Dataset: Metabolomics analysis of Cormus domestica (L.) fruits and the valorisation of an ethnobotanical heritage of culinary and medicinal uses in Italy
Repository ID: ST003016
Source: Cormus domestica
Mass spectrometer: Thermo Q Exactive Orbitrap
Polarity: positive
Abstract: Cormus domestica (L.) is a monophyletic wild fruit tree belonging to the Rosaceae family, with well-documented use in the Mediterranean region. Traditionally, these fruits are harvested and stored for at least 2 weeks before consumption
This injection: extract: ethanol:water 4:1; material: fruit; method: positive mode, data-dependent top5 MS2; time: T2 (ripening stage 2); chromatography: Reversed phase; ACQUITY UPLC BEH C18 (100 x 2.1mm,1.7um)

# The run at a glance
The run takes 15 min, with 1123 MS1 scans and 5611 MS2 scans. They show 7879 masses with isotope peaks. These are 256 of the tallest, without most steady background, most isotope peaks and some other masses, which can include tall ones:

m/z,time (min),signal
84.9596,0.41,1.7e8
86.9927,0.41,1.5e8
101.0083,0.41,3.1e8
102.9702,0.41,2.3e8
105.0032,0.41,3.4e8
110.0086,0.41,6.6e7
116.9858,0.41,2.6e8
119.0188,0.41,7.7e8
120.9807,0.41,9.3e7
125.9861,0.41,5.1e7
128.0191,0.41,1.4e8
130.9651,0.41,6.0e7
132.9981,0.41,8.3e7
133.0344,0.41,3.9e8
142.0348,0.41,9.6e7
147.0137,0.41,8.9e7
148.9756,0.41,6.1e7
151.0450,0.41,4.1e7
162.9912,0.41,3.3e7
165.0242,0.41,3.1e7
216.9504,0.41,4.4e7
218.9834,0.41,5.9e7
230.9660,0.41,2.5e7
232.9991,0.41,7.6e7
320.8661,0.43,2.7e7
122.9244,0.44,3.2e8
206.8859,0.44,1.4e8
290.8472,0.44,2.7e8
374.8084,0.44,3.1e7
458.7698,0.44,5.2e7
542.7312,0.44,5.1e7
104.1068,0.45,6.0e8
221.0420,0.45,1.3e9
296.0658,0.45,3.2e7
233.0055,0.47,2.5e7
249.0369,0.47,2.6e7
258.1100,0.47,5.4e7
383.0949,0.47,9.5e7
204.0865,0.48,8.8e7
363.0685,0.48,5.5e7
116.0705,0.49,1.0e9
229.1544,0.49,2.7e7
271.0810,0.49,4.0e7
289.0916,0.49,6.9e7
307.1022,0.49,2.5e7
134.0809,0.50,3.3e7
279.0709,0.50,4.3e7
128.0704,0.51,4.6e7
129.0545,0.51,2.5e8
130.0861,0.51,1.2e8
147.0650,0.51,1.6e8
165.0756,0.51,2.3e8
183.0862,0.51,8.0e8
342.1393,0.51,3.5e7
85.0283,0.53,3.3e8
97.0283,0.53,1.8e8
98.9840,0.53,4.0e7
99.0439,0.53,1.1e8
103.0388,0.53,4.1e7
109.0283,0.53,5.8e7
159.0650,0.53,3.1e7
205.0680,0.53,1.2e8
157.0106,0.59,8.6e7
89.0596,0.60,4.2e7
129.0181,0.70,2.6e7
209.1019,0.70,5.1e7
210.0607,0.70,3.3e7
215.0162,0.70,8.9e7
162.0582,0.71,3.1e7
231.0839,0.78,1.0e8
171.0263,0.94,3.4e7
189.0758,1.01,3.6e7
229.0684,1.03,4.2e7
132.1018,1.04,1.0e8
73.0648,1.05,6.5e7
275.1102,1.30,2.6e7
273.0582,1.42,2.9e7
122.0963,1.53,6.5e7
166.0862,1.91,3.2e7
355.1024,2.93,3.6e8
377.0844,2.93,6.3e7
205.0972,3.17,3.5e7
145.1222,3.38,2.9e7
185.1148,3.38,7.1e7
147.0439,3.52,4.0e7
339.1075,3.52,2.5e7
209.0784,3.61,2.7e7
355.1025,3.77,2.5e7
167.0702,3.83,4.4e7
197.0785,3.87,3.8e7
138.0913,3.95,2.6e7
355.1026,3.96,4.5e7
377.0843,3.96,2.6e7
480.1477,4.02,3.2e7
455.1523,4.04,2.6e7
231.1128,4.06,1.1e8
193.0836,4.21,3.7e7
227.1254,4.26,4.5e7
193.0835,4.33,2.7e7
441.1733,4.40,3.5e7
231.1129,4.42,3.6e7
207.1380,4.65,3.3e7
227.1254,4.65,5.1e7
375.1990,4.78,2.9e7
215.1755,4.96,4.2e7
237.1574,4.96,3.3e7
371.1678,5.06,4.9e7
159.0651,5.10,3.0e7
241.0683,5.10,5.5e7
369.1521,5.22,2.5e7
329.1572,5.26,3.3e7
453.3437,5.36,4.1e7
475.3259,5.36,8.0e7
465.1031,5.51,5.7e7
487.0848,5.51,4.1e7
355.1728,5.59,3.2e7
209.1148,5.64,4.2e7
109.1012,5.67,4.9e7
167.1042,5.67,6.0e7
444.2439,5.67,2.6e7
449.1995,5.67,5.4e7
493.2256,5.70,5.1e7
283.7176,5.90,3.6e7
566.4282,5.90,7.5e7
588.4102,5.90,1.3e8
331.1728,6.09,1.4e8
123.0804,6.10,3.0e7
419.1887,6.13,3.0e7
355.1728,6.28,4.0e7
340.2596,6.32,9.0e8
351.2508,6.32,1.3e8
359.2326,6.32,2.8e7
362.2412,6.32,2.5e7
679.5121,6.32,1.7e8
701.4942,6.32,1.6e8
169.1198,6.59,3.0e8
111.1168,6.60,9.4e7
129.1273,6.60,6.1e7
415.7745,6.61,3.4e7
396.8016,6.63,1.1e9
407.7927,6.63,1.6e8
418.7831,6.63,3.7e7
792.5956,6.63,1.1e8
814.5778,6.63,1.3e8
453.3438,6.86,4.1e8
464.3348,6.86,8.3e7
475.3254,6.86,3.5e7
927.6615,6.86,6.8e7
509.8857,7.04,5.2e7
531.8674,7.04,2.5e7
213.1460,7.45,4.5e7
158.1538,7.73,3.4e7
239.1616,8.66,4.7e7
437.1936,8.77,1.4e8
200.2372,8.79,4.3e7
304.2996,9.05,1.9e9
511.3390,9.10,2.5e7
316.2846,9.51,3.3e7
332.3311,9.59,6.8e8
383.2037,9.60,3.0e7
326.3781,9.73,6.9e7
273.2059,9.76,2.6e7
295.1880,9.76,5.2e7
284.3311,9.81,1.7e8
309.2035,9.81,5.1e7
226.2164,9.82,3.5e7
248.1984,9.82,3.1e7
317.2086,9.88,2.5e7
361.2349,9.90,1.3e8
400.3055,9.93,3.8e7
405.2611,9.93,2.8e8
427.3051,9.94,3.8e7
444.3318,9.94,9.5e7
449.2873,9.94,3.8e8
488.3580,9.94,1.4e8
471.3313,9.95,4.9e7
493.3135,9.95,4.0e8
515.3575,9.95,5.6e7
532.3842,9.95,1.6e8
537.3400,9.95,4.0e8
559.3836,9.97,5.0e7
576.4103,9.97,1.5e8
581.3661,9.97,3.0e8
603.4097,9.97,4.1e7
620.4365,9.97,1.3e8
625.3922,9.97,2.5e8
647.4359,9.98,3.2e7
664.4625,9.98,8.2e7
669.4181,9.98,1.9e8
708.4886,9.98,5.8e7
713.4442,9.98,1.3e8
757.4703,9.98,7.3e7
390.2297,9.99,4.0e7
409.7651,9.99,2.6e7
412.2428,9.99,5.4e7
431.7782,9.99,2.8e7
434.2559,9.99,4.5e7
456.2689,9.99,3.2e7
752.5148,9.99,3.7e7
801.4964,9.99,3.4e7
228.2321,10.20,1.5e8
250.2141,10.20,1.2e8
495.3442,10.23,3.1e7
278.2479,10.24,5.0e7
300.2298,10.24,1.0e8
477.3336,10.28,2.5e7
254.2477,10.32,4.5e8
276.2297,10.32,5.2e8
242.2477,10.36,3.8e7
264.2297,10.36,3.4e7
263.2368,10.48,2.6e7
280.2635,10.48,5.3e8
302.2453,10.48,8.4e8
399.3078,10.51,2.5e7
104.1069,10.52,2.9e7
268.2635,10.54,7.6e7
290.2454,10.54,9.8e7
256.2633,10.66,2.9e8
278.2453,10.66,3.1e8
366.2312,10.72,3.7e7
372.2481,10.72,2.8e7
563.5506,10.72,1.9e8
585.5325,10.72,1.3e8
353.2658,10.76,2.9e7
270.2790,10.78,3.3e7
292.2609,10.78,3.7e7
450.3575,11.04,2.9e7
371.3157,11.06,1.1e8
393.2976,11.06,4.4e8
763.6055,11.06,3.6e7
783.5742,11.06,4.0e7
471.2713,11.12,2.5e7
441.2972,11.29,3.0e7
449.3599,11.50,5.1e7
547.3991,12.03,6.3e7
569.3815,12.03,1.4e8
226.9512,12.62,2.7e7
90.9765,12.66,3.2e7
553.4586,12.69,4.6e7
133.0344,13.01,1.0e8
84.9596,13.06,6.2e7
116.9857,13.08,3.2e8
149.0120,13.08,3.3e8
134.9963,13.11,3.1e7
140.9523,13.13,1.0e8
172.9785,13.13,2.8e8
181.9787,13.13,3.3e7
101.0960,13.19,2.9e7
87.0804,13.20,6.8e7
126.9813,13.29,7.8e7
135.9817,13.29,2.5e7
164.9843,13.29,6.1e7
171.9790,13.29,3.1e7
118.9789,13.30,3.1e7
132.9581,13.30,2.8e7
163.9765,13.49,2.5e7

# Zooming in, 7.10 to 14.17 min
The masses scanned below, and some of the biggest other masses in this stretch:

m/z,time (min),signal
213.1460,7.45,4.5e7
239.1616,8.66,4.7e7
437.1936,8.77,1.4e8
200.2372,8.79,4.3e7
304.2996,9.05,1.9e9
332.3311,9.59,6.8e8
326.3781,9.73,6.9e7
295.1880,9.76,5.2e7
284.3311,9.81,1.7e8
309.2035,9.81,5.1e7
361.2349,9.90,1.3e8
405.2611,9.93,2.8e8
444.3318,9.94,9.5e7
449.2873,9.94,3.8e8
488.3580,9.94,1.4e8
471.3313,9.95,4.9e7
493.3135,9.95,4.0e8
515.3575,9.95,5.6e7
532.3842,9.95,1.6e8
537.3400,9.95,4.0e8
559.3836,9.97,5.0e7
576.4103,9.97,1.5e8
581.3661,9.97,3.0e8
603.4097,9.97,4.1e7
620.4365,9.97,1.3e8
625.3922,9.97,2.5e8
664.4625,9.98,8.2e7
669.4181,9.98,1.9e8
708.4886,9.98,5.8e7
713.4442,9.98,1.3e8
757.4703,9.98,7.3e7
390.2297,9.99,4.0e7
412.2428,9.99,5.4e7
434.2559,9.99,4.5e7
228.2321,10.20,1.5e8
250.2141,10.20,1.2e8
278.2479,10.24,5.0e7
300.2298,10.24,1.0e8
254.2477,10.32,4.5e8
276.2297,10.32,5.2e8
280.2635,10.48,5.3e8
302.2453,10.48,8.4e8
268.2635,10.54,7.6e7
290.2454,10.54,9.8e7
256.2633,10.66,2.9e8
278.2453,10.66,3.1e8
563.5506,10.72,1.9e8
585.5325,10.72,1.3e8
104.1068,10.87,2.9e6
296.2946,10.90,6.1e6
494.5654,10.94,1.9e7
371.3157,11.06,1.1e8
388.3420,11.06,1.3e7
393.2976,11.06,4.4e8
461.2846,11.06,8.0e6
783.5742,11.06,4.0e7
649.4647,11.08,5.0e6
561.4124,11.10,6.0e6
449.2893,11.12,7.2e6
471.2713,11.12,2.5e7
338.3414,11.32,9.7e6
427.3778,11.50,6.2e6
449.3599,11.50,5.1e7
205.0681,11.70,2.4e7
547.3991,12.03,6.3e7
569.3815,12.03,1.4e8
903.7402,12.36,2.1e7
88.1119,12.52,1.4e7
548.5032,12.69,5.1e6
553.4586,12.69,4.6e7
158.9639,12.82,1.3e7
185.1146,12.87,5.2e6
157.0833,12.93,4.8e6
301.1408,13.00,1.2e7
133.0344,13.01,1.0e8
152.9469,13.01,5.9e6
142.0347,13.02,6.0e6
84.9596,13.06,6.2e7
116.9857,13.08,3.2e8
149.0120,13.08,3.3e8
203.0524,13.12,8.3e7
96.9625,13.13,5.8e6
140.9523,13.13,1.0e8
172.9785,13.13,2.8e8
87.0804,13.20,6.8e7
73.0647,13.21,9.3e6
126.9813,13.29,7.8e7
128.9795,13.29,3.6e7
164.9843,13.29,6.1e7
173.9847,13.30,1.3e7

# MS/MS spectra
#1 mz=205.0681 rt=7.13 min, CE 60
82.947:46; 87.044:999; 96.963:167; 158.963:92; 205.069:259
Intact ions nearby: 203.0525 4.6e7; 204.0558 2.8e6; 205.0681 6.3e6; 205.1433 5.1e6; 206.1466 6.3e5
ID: [M+Na]+ of C6H14O6; probably Mannitol, OCC(O)C(O)C(O)C(O)CO or a near isomer. A better scan would help confirm this. (p = 0.71) The spectrum may be mixed.
Peak assignments: 87.044 C4H7O2+ | 205.069 C6H14NaO6+ precursor

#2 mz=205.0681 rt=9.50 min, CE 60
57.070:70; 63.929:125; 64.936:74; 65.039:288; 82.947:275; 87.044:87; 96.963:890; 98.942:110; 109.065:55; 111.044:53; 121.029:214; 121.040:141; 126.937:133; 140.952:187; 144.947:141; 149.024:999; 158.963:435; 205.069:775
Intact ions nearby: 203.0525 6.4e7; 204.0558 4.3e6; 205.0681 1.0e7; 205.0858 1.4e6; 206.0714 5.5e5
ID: The ion is C6H14NaO6+. Another ion of the same compound would help confirm this. Some main peaks are unassigned, so the spectrum may be mixed.

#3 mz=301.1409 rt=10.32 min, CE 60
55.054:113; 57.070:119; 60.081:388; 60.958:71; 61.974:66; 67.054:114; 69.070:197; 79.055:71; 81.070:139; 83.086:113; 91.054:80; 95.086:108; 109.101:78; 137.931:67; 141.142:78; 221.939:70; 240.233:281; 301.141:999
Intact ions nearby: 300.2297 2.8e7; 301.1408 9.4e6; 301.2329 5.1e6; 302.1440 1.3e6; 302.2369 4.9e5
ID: Best ion formula, uncertain: C16H22NaO4+. A better scan would help confirm this. (p = 0.73).
Peak assignments: 55.054 C4H7+ | 57.070 C4H9+ | 67.054 C5H7+ | 69.070 C5H9+ | 79.055 C6H7+ | 81.070 C6H9+ | 83.086 C6H11+ | 91.054 C7H7+ | 95.086 C7H11+ | 109.101 C8H13+ | 301.141 C16H22NaO4+ precursor

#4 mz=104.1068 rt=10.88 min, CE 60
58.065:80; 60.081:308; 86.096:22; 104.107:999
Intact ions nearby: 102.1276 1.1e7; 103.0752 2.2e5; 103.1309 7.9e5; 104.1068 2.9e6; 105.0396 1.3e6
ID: The ion is C5H14NO+. (p = 1.00). Class: Organonitrogen compounds.
Peak assignments: 58.065 C3H8N+ (loss of C2H6O) | 60.081 C3H10N+ (loss of C2H4O) | 86.096 C5H12N+ (loss of H2O) | 104.107 C5H14NO+ precursor

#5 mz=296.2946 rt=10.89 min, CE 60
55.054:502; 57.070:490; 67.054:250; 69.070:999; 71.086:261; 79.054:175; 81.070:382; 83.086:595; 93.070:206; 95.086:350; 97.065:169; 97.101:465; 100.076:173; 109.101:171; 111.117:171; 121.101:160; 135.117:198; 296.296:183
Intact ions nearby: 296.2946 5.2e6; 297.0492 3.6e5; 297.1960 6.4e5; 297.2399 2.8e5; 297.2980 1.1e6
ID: The ion is C19H38NO+. (p = 1.00). Class: Fatty Acyls.
Peak assignments: 55.054 C4H7+ | 57.070 C4H9+ | 67.054 C5H7+ | 69.070 C5H9+ | 71.086 C5H11+ | 79.054 C6H7+ | 81.070 C6H9+ | 83.086 C6H11+ | 93.070 C7H9+ | 95.086 C7H11+ | 97.065 C6H9O+ | 97.101 C7H13+ | 100.076 C5H10NO+ | 109.101 C8H13+ | 111.117 C8H15+ | 121.101 C9H13+ | 135.117 C10H15+ | 296.296 C19H38NO+ precursor

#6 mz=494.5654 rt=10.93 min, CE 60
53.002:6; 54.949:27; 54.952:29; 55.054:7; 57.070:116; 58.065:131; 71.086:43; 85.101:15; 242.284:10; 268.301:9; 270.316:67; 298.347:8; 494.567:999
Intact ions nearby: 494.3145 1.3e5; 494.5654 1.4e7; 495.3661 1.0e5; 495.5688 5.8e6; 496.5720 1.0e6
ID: The ion is C34H72N+. (p = 1.00). Class: Organonitrogen compounds.
Peak assignments: 55.054 C4H7+ | 57.070 C4H9+ | 58.065 C3H8N+ | 71.086 C5H11+ | 85.101 C6H13+ | 242.284 C16H36N+ | 268.301 C18H38N+ | 270.316 C18H40N+ | 298.347 C20H44N+ | 494.567 C34H72N+ precursor

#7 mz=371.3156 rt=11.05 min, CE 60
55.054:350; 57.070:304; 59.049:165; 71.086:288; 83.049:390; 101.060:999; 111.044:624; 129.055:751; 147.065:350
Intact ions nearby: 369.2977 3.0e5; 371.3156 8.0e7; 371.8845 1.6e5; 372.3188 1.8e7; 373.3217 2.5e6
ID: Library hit: Di(2-ethylhexyl) adipate; C22H42O4; [M+H]+; CCCCC(CC)COC(=O)CCCCC(=O)OCC(CC)CCCC. No standard was run, so an isomer is possible. Belongs to Lipids and lipid-like molecules > Fatty Acyls.
Peak assignments: 55.054 C4H7+ | 57.070 C4H9+ (*CCCC) | 71.086 C5H11+ | 83.049 C5H7O+ | 101.060 C5H9O2+ | 111.044 C6H7O2+ | 129.055 C6H9O3+ | 147.065 C6H11O4+

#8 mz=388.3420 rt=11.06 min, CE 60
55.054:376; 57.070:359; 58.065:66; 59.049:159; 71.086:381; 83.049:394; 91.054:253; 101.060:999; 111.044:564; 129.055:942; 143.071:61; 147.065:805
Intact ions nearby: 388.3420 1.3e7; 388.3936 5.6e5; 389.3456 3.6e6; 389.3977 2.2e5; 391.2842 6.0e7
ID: Elutes with scan 7, and together they fit one molecule, C22H42O4, as [M+H]+ there and [M+NH4]+ here. So this ion is probably C22H46NO4+.
Peak assignments: 55.054 C4H7+ | 57.070 C4H9+ | 59.049 C3H7O+ | 71.086 C5H11+ | 83.049 C5H7O+ | 91.054 C7H7+ | 101.060 C5H9O2+ | 111.044 C6H7O2+ | 129.055 C6H9O3+ | 143.071 C7H11O3+ | 147.065 C6H11O4+

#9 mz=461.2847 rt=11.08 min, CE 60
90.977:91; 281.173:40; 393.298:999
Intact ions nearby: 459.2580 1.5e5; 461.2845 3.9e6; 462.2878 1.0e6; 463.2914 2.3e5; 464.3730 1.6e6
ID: No confident match or formula.

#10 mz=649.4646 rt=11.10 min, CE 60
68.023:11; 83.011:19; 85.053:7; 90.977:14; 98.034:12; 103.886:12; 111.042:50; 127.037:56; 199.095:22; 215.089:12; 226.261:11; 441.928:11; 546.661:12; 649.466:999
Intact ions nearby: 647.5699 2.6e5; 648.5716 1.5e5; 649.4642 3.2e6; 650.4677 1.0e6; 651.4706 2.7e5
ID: Formula candidates: C36H66NaO8+, score 0.59. The first would be C36H66O8 as [M+Na]+. If C36H66NaO8+: assigned product ions: 215.089 C8H16NaO5+, 199.095 C8H16NaO4+, 127.037 C4H8NaO3+, 111.042 C4H8NaO2+, 83.011 C2H4NaO2+.

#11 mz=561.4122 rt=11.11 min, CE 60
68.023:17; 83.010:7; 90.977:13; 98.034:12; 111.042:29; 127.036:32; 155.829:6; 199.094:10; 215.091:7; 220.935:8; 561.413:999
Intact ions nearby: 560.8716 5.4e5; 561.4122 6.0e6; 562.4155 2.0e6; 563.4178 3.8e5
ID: Formula candidates: C32H58NaO6+, score 0.23.

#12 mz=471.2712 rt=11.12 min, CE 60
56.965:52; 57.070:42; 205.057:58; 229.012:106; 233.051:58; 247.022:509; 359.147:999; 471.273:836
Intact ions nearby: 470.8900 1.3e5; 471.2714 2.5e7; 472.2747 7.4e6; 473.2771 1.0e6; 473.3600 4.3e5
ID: Ion C26H40NaO6+, likely [M+Na]+ of C26H40O6; structure open. (p = 0.99).
Peak assignments: 57.070 C4H9+ | 229.012 C10H6NaO5+ | 247.022 C10H8NaO6+ | 359.147 C18H24NaO6+ | 471.273 C26H40NaO6+ precursor

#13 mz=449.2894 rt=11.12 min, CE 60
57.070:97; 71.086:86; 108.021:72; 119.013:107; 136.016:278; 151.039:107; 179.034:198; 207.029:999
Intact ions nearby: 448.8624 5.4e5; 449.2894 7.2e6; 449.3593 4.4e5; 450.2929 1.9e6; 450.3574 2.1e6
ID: Comes out with scan 12, and the two masses fit one molecule, C26H40O6, as [M+Na]+ there and [M+H]+ here. The ion is then C26H41O6+.
Structure candidates for C26H40O6 [M+H]+, most likely first: CCCCCCCCOC(=O)c1ccc(C(=O)OC)cc1C(=O)OCCCCCCCC (in silico): 0.06 | CCCCC(CC)COC(=O)c1ccc(C(=O)OC)cc1C(=O)OCC(CC)CCCC (in silico): 0.05 | none of these: 0.89
Peak assignments: 57.070 C4H9+ | 71.086 C5H11+ | 136.016 C7H4O3+• | 151.039 C8H7O3+ | 179.034 C9H7O4+ | 207.029 C10H7O5+

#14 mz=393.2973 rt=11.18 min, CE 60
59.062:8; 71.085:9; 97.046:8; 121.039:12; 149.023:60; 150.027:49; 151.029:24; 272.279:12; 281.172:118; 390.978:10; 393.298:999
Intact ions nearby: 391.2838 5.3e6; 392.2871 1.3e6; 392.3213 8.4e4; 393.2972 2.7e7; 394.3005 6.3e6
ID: Elutes with scan 7, and the two masses fit one molecule, C22H42O4, as [M+H]+ there and [M+Na]+ here. Di(2-ethylhexyl) adipate, C22H42O4, [M+Na]+, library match (level 2). SMILES CCCCC(CC)COC(=O)CCCCC(=O)OCC(CC)CCCC. Class: Fatty Acyls.
Peak assignments: 71.085 C5H11+ | 281.172 C14H26NaO4+ | 393.298 C22H42NaO4+ precursor

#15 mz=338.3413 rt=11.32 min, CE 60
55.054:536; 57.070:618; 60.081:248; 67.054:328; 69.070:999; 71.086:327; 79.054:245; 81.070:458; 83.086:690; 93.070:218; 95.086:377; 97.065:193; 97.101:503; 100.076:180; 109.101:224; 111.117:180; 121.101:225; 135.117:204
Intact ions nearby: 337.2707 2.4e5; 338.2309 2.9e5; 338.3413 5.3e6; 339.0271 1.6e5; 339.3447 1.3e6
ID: FA 22:1 amide, C22H43NO, [M+H]+ (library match). Compound class: fatty acid amide.
Peak assignments: 55.054 C4H7+ | 57.070 C4H9+ | 67.054 C5H7+ | 69.070 C5H9+ | 71.086 C5H11+ | 79.054 C6H7+ | 81.070 C6H9+ | 83.086 C6H11+ | 93.070 C7H9+ | 95.086 C7H11+ | 97.065 C6H9O+ | 97.101 C7H13+ | 100.076 C5H10NO+ | 109.101 C8H13+ | 111.117 C8H15+ | 121.101 C9H13+ | 135.117 C10H15+

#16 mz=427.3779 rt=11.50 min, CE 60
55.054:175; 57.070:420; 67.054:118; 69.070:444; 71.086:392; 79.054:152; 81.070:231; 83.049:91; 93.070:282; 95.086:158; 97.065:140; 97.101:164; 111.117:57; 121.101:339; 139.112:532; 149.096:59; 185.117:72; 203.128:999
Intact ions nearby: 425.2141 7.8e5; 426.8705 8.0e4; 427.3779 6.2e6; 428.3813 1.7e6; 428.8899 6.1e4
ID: Ion C26H51O4+, likely [M+H]+ of C26H50O4; structure open. (p = 0.97). Class: Fatty Acyls.
Structure candidates for C26H50O4 [M+H]+, most likely first: bis (2ethylhexyl) sebacate, CCCCC(CC)COC(=O)CCCCCCCCC(=O)OCC(CC)CCCC: 0.11 | Dioctyl sebacate, CCCCCCCCOC(=O)CCCCCCCCC(=O)OCCCCCCCC: 0.08 | none of these: 0.81
Peak assignments: 55.054 C4H7+ | 57.070 C4H9+ | 67.054 C5H7+ | 69.070 C5H9+ | 71.086 C5H11+ | 79.054 C6H7+ | 81.070 C6H9+ | 83.049 C5H7O+ | 93.070 C7H9+ | 95.086 C7H11+ | 97.065 C6H9O+ | 97.101 C7H13+ | 111.117 C8H15+ | 121.101 C9H13+ | 139.112 C9H15O+ | 149.096 C10H13O+ | 185.117 C10H17O3+ | 203.128 C10H19O4+

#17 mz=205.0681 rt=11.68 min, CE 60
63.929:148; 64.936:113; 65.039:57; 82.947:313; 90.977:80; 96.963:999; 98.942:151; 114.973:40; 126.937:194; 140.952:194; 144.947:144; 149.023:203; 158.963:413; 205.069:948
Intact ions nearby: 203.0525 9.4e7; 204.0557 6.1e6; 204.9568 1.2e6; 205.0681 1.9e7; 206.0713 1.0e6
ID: The ion is C6H14NaO6+. Another ion of the same compound would help confirm this. Some main peaks are unassigned, so the spectrum may be mixed.

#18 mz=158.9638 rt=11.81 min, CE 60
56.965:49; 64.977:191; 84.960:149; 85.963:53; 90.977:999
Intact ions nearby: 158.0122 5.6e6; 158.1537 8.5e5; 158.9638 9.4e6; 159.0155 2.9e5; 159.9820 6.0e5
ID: Reads as salt cluster ion. (p = 0.80)

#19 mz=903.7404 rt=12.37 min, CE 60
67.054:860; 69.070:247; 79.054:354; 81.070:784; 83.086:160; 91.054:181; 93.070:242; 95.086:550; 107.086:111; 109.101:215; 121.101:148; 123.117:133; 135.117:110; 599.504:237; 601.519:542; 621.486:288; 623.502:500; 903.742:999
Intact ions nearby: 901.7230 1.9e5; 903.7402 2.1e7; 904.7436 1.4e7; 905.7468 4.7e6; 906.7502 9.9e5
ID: Ion C57H100NaO6+, likely [M+Na]+ of C57H100O6; structure open. (p = 0.90). Class: Glycerolipids.
Peak assignments: 67.054 C5H7+ | 69.070 C5H9+ | 79.054 C6H7+ | 81.070 C6H9+ | 83.086 C6H11+ | 91.054 C7H7+ | 93.070 C7H9+ | 95.086 C7H11+ | 107.086 C8H11+ | 109.101 C8H13+ | 121.101 C9H13+ | 123.117 C9H15+ | 135.117 C10H15+ | 599.504 C39H67O4+ | 601.519 C39H69O4+ | 621.486 C39H66NaO4+ | 623.502 C39H68NaO4+ | 903.742 C57H100NaO6+ precursor

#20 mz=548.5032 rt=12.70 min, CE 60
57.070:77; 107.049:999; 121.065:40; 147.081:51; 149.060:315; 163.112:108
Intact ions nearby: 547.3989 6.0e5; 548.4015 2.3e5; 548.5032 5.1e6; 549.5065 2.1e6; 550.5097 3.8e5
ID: The ion is C35H66NO3+. (p = 0.99). Class: Fatty Acyls.
Peak assignments: 57.070 C4H9+ | 107.049 C7H7O+ | 121.065 C8H9O+ | 147.081 C10H11O+ | 149.060 C9H9O2+ | 163.112 C11H15O+

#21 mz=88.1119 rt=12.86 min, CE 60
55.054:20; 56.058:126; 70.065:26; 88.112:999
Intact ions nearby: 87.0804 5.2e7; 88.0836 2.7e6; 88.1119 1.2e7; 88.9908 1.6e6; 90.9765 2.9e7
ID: Best ion formula, uncertain: C5H14N+.

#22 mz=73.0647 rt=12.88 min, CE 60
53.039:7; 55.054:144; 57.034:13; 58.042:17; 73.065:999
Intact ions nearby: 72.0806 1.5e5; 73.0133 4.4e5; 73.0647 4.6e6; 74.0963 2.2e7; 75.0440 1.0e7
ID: Ion C4H9O+, likely [M+H]+ of C4H8O; structure open. (p = 0.95). Class: Organooxygen compounds.
Structure candidates for C4H8O [M+H]+, most likely first: Butanone, CCC(C)=O: 0.33 | 2-methylpropanal, CC(C)C=O: 0.11 | none of these: 0.56
Peak assignments: 55.054 C4H7+ (loss of H2O) | 57.034 C3H5O+ (loss of CH4) | 73.065 C4H9O+ precursor

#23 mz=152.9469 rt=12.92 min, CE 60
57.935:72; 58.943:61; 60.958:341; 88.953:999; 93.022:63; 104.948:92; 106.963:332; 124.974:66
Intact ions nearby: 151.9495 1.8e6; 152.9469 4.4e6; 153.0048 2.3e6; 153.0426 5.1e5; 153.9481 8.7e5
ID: Reads as inorganic or metal-containing ion. (p = 0.80)

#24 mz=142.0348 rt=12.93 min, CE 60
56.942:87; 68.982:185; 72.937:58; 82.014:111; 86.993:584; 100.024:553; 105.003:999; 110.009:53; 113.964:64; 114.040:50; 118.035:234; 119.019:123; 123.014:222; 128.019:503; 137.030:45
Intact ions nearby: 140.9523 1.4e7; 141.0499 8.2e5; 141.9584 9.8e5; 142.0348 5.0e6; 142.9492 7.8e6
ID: Neutral losses: C2H2O to 100.024, C2H4O2 to 82.014.

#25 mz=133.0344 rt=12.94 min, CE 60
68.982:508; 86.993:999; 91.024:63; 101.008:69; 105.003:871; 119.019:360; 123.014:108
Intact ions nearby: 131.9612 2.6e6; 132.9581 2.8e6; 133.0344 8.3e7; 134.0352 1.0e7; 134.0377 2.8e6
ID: Likely magnesium adduct ion: MgC3H9O4+. (p = 0.97)

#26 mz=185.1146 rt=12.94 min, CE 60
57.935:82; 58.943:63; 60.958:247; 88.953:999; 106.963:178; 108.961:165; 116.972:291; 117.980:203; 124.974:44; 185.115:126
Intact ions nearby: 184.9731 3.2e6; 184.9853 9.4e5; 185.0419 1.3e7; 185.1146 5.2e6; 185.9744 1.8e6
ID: Reads as inorganic or metal-containing ion. (p = 0.80) The spectrum may be mixed.

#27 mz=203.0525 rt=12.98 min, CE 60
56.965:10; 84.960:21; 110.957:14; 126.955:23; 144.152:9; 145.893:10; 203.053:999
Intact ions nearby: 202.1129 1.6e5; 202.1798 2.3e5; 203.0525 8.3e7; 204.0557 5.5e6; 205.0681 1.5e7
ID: Reads as inorganic or metal-containing ion. A better scan would help confirm this. (p = 0.78)

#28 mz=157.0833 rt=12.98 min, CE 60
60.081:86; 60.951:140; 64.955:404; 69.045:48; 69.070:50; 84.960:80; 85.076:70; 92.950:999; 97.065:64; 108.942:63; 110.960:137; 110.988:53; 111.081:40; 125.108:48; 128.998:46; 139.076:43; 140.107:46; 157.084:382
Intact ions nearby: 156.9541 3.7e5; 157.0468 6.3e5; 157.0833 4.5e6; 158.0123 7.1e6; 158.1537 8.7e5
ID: Low-mass fragments fit 85.076 C4H9N2+.

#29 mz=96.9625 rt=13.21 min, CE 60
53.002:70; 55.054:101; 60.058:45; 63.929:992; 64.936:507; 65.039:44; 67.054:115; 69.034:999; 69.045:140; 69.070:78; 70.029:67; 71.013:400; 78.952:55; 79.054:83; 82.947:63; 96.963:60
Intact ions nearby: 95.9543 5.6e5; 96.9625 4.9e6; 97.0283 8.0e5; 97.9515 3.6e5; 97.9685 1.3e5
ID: Neutral losses: CH4O to 64.936.

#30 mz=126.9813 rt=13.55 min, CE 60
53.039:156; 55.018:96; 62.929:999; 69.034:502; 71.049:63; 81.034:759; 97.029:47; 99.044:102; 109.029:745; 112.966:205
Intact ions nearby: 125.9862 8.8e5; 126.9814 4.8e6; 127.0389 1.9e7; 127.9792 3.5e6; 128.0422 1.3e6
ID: Likely copper adduct ion: CuC2H8O2+. A better scan would help confirm this. (p = 0.92) The spectrum may be mixed.

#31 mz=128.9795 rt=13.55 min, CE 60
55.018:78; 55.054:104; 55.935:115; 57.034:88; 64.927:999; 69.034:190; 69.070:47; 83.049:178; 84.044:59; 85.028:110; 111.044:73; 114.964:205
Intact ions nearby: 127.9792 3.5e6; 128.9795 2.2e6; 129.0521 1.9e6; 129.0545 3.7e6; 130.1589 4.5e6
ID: Not annotated. The spectrum may be mixed.

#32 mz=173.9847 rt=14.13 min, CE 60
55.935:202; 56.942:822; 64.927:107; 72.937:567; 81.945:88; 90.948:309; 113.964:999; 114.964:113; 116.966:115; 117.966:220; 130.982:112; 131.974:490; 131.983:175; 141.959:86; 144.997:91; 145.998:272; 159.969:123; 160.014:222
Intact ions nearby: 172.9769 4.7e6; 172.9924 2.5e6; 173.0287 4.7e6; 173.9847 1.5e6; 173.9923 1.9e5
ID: Reads as inorganic or metal-containing ion. (p = 0.80)

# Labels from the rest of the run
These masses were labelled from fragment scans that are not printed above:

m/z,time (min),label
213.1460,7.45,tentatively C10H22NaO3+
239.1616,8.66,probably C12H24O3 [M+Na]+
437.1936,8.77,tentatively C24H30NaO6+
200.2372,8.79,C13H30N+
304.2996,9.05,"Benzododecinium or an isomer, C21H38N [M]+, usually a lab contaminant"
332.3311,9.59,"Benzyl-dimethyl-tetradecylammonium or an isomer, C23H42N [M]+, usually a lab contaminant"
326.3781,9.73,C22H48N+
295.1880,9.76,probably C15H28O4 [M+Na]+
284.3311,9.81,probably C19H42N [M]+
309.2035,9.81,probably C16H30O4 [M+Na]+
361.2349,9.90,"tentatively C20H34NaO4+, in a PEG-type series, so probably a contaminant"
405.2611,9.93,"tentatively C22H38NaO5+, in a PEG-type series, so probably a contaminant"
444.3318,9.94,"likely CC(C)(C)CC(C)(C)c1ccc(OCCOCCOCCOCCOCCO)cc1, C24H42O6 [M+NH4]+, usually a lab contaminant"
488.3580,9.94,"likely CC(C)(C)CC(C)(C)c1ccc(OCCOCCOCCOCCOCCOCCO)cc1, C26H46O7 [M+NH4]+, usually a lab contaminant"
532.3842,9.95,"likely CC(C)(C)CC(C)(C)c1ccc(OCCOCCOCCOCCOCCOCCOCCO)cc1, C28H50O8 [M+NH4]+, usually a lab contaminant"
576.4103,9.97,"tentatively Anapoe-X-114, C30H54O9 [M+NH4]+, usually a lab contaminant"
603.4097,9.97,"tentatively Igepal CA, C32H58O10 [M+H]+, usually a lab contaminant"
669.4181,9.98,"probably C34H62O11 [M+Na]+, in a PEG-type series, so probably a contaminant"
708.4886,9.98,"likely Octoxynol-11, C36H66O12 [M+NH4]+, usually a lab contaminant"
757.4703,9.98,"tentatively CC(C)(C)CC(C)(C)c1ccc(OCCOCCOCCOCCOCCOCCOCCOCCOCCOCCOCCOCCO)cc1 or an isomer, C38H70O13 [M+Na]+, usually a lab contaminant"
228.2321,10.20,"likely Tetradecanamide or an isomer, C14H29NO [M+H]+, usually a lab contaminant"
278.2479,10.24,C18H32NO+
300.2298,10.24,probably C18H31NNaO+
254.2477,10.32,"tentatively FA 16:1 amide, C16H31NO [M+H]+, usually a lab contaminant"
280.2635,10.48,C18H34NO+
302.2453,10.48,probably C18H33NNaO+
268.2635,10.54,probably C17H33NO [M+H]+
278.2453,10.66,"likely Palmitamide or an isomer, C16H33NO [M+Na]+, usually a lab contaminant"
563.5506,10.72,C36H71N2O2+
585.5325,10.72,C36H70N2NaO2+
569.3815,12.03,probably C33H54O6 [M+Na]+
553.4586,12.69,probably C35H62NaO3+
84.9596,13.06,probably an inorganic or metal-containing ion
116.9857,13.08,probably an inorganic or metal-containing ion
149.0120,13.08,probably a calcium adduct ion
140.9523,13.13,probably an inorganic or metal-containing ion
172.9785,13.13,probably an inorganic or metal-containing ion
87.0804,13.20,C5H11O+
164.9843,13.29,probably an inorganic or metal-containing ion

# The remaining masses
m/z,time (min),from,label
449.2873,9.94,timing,"probably [M+Na]+ of the molecule that gives 444.3318 (likely CC(C)(C)CC(C)(C)c1ccc(OCCOCCOCCOCCOCCO)cc1), usually a lab contaminant"
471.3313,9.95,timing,"probably [M+H]+ of the molecule that gives 488.3580 (C26H46O7), usually a lab contaminant"
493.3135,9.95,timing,"probably [M+Na]+ of the molecule that gives 488.3580 (C26H46O7), usually a lab contaminant"
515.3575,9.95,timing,"probably [M+H]+ of the molecule that gives 532.3842 (C28H50O8), usually a lab contaminant"
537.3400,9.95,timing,"probably [M+Na]+ of the molecule that gives 532.3842 (C28H50O8), usually a lab contaminant"
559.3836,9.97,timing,"probably [M+H]+ of the molecule that gives 576.4103 (tentatively Anapoe-X-114), usually a lab contaminant"
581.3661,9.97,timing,"probably [M+Na]+ of the molecule that gives 576.4103 (tentatively Anapoe-X-114), usually a lab contaminant"
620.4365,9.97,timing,"probably [M+NH4]+ of the molecule that gives 603.4097 (tentatively Igepal CA), usually a lab contaminant"
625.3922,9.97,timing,"probably [M+Na]+ of the molecule that gives 603.4097 (tentatively Igepal CA), usually a lab contaminant"
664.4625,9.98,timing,"probably [M+NH4]+ of the molecule that gives 669.4181 (C34H62O11), in a PEG-type series, so probably a contaminant"
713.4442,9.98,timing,"probably [M+Na]+ of the molecule that gives 708.4886 (likely Octoxynol-11), usually a lab contaminant"
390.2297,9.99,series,"likely a PEG-type polymer or detergent, in a series with steps of C2H4O"
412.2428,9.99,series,"likely a PEG-type polymer or detergent, in a series with steps of C2H4O"
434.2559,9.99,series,"likely a PEG-type polymer or detergent, in a series with steps of C2H4O"
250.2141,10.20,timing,"probably [M+Na]+ of the molecule that gives 228.2321 (likely Tetradecanamide or an isomer), usually a lab contaminant"
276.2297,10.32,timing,"probably [M+Na]+ of the molecule that gives 254.2477 (tentatively FA 16:1 amide), usually a lab contaminant"
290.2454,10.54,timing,probably [M+Na]+ of the molecule that gives 268.2635 (C17H33NO)
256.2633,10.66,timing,"probably [M+H]+ of the molecule that gives 278.2453 (likely Palmitamide or an isomer), usually a lab contaminant"
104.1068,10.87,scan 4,C5H14NO+
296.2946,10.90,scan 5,C19H38NO+
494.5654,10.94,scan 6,C34H72N+
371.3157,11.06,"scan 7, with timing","probably [M+H]+ of the molecule that gives 393.2976 (putatively Di(2-ethylhexyl) adipate), usually a lab contaminant"
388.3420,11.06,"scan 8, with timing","probably [M+NH4]+ of the molecule that gives 393.2976 (putatively Di(2-ethylhexyl) adipate), usually a lab contaminant"
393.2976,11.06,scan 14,"putatively Di(2-ethylhexyl) adipate, C22H42O4 [M+Na]+, usually a lab contaminant"
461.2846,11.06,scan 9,no label
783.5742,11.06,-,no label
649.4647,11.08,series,"likely a PEG-type polymer or detergent, in a series with steps of C2H4O"
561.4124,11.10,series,"likely a PEG-type polymer or detergent, in a series with steps of C2H4O"
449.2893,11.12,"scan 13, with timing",probably [M+H]+ of the molecule that gives 471.2713 (C26H40O6)
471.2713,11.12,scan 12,probably C26H40O6 [M+Na]+
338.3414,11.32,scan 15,"putatively FA 22:1 amide, C22H43NO [M+H]+, usually a lab contaminant"
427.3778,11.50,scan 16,probably C26H50O4 [M+H]+
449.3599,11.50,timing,probably [M+Na]+ of the molecule that gives 427.3778 (C26H50O4)
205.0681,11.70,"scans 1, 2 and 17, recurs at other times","likely Mannitol or an isomer, C6H14O6 [M+Na]+ (the spectrum may be mixed) (perhaps background, or a peak's tail)"
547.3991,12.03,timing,probably [M+H]+ of the molecule that gives 569.3815 (C33H54O6)
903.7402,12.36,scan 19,probably C57H100O6 [M+Na]+
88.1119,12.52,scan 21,tentatively C5H14N+
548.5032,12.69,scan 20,C35H66NO3+
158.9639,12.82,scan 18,probably a salt cluster ion
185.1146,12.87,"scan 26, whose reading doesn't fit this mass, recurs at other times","no label (perhaps background, or a peak's tail)"
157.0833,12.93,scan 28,no label
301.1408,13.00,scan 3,tentatively C16H22NaO4+
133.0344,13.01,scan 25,probably a magnesium adduct ion
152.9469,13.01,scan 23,probably an inorganic or metal-containing ion
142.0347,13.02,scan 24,no label
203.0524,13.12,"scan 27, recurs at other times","probably an inorganic or metal-containing ion (perhaps background, or a peak's tail)"
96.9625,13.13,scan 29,no label
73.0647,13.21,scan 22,probably C4H8O [M+H]+
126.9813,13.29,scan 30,probably a copper adduct ion
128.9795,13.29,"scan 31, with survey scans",probably an isotope peak of 126.9813
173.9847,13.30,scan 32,probably an inorganic or metal-containing ion

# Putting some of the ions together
- At 9.94 min, 3 masses probably come from one molecule, likely CC(C)(C)CC(C)(C)c1ccc(OCCOCCOCCOCCOCCOCCO)cc1 (C26H46O7), usually a lab contaminant: 488.3580 [M+NH4]+, 471.3313 [M+H]+ and 493.3135 [M+Na]+.
- At 9.94 min, 2 masses probably come from one molecule, likely CC(C)(C)CC(C)(C)c1ccc(OCCOCCOCCOCCOCCO)cc1 (C24H42O6), usually a lab contaminant: 444.3318 [M+NH4]+ and 449.2873 [M+Na]+.
- At 9.95 min, 3 masses probably come from one molecule, likely CC(C)(C)CC(C)(C)c1ccc(OCCOCCOCCOCCOCCOCCOCCO)cc1 (C28H50O8), usually a lab contaminant: 532.3842 [M+NH4]+, 515.3575 [M+H]+ and 537.3400 [M+Na]+.
- At 9.97 min, 3 masses probably come from one molecule, tentatively Anapoe-X-114 (C30H54O9), usually a lab contaminant: 576.4103 [M+NH4]+, 559.3836 [M+H]+ and 581.3661 [M+Na]+.
- At 9.97 min, 3 masses probably come from one molecule, tentatively Igepal CA (C32H58O10), usually a lab contaminant: 603.4097 [M+H]+, 625.3922 [M+Na]+ and 620.4365 [M+NH4]+.
- At 9.98 min, 2 masses probably come from one molecule, likely Octoxynol-11 (C36H66O12), usually a lab contaminant: 708.4886 [M+NH4]+ and 713.4442 [M+Na]+.
- At 9.98 min, 2 masses probably come from one molecule, C34H62O11, in a PEG-type series, so probably a contaminant: 669.4181 [M+Na]+ and 664.4625 [M+NH4]+.
- At 10.20 min, 2 masses probably come from one molecule, likely Tetradecanamide or an isomer (C14H29NO), usually a lab contaminant: 228.2321 [M+H]+ and 250.2141 [M+Na]+.
- At 10.32 min, 2 masses probably come from one molecule, tentatively FA 16:1 amide (C16H31NO), usually a lab contaminant: 254.2477 [M+H]+ and 276.2297 [M+Na]+.
- At 10.54 min, 2 masses probably come from one molecule, C17H33NO: 268.2635 [M+H]+ and 290.2454 [M+Na]+.
- At 10.66 min, 2 masses probably come from one molecule, likely Palmitamide or an isomer (C16H33NO), usually a lab contaminant: 278.2453 [M+Na]+ and 256.2633 [M+H]+.
- At 11.06 min, 3 masses probably come from one molecule, putatively Di(2-ethylhexyl) adipate (C22H42O4), usually a lab contaminant: 393.2976 [M+Na]+, 371.3157 [M+H]+ and 388.3420 [M+NH4]+.
- At 11.12 min, 2 masses probably come from one molecule, C26H40O6: 471.2713 [M+Na]+ and 449.2893 [M+H]+.
- At 11.50 min, 2 masses probably come from one molecule, C26H50O4: 427.3778 [M+H]+ and 449.3599 [M+Na]+.
- At 12.03 min, 2 masses probably come from one molecule, C33H54O6: 569.3815 [M+Na]+ and 547.3991 [M+H]+.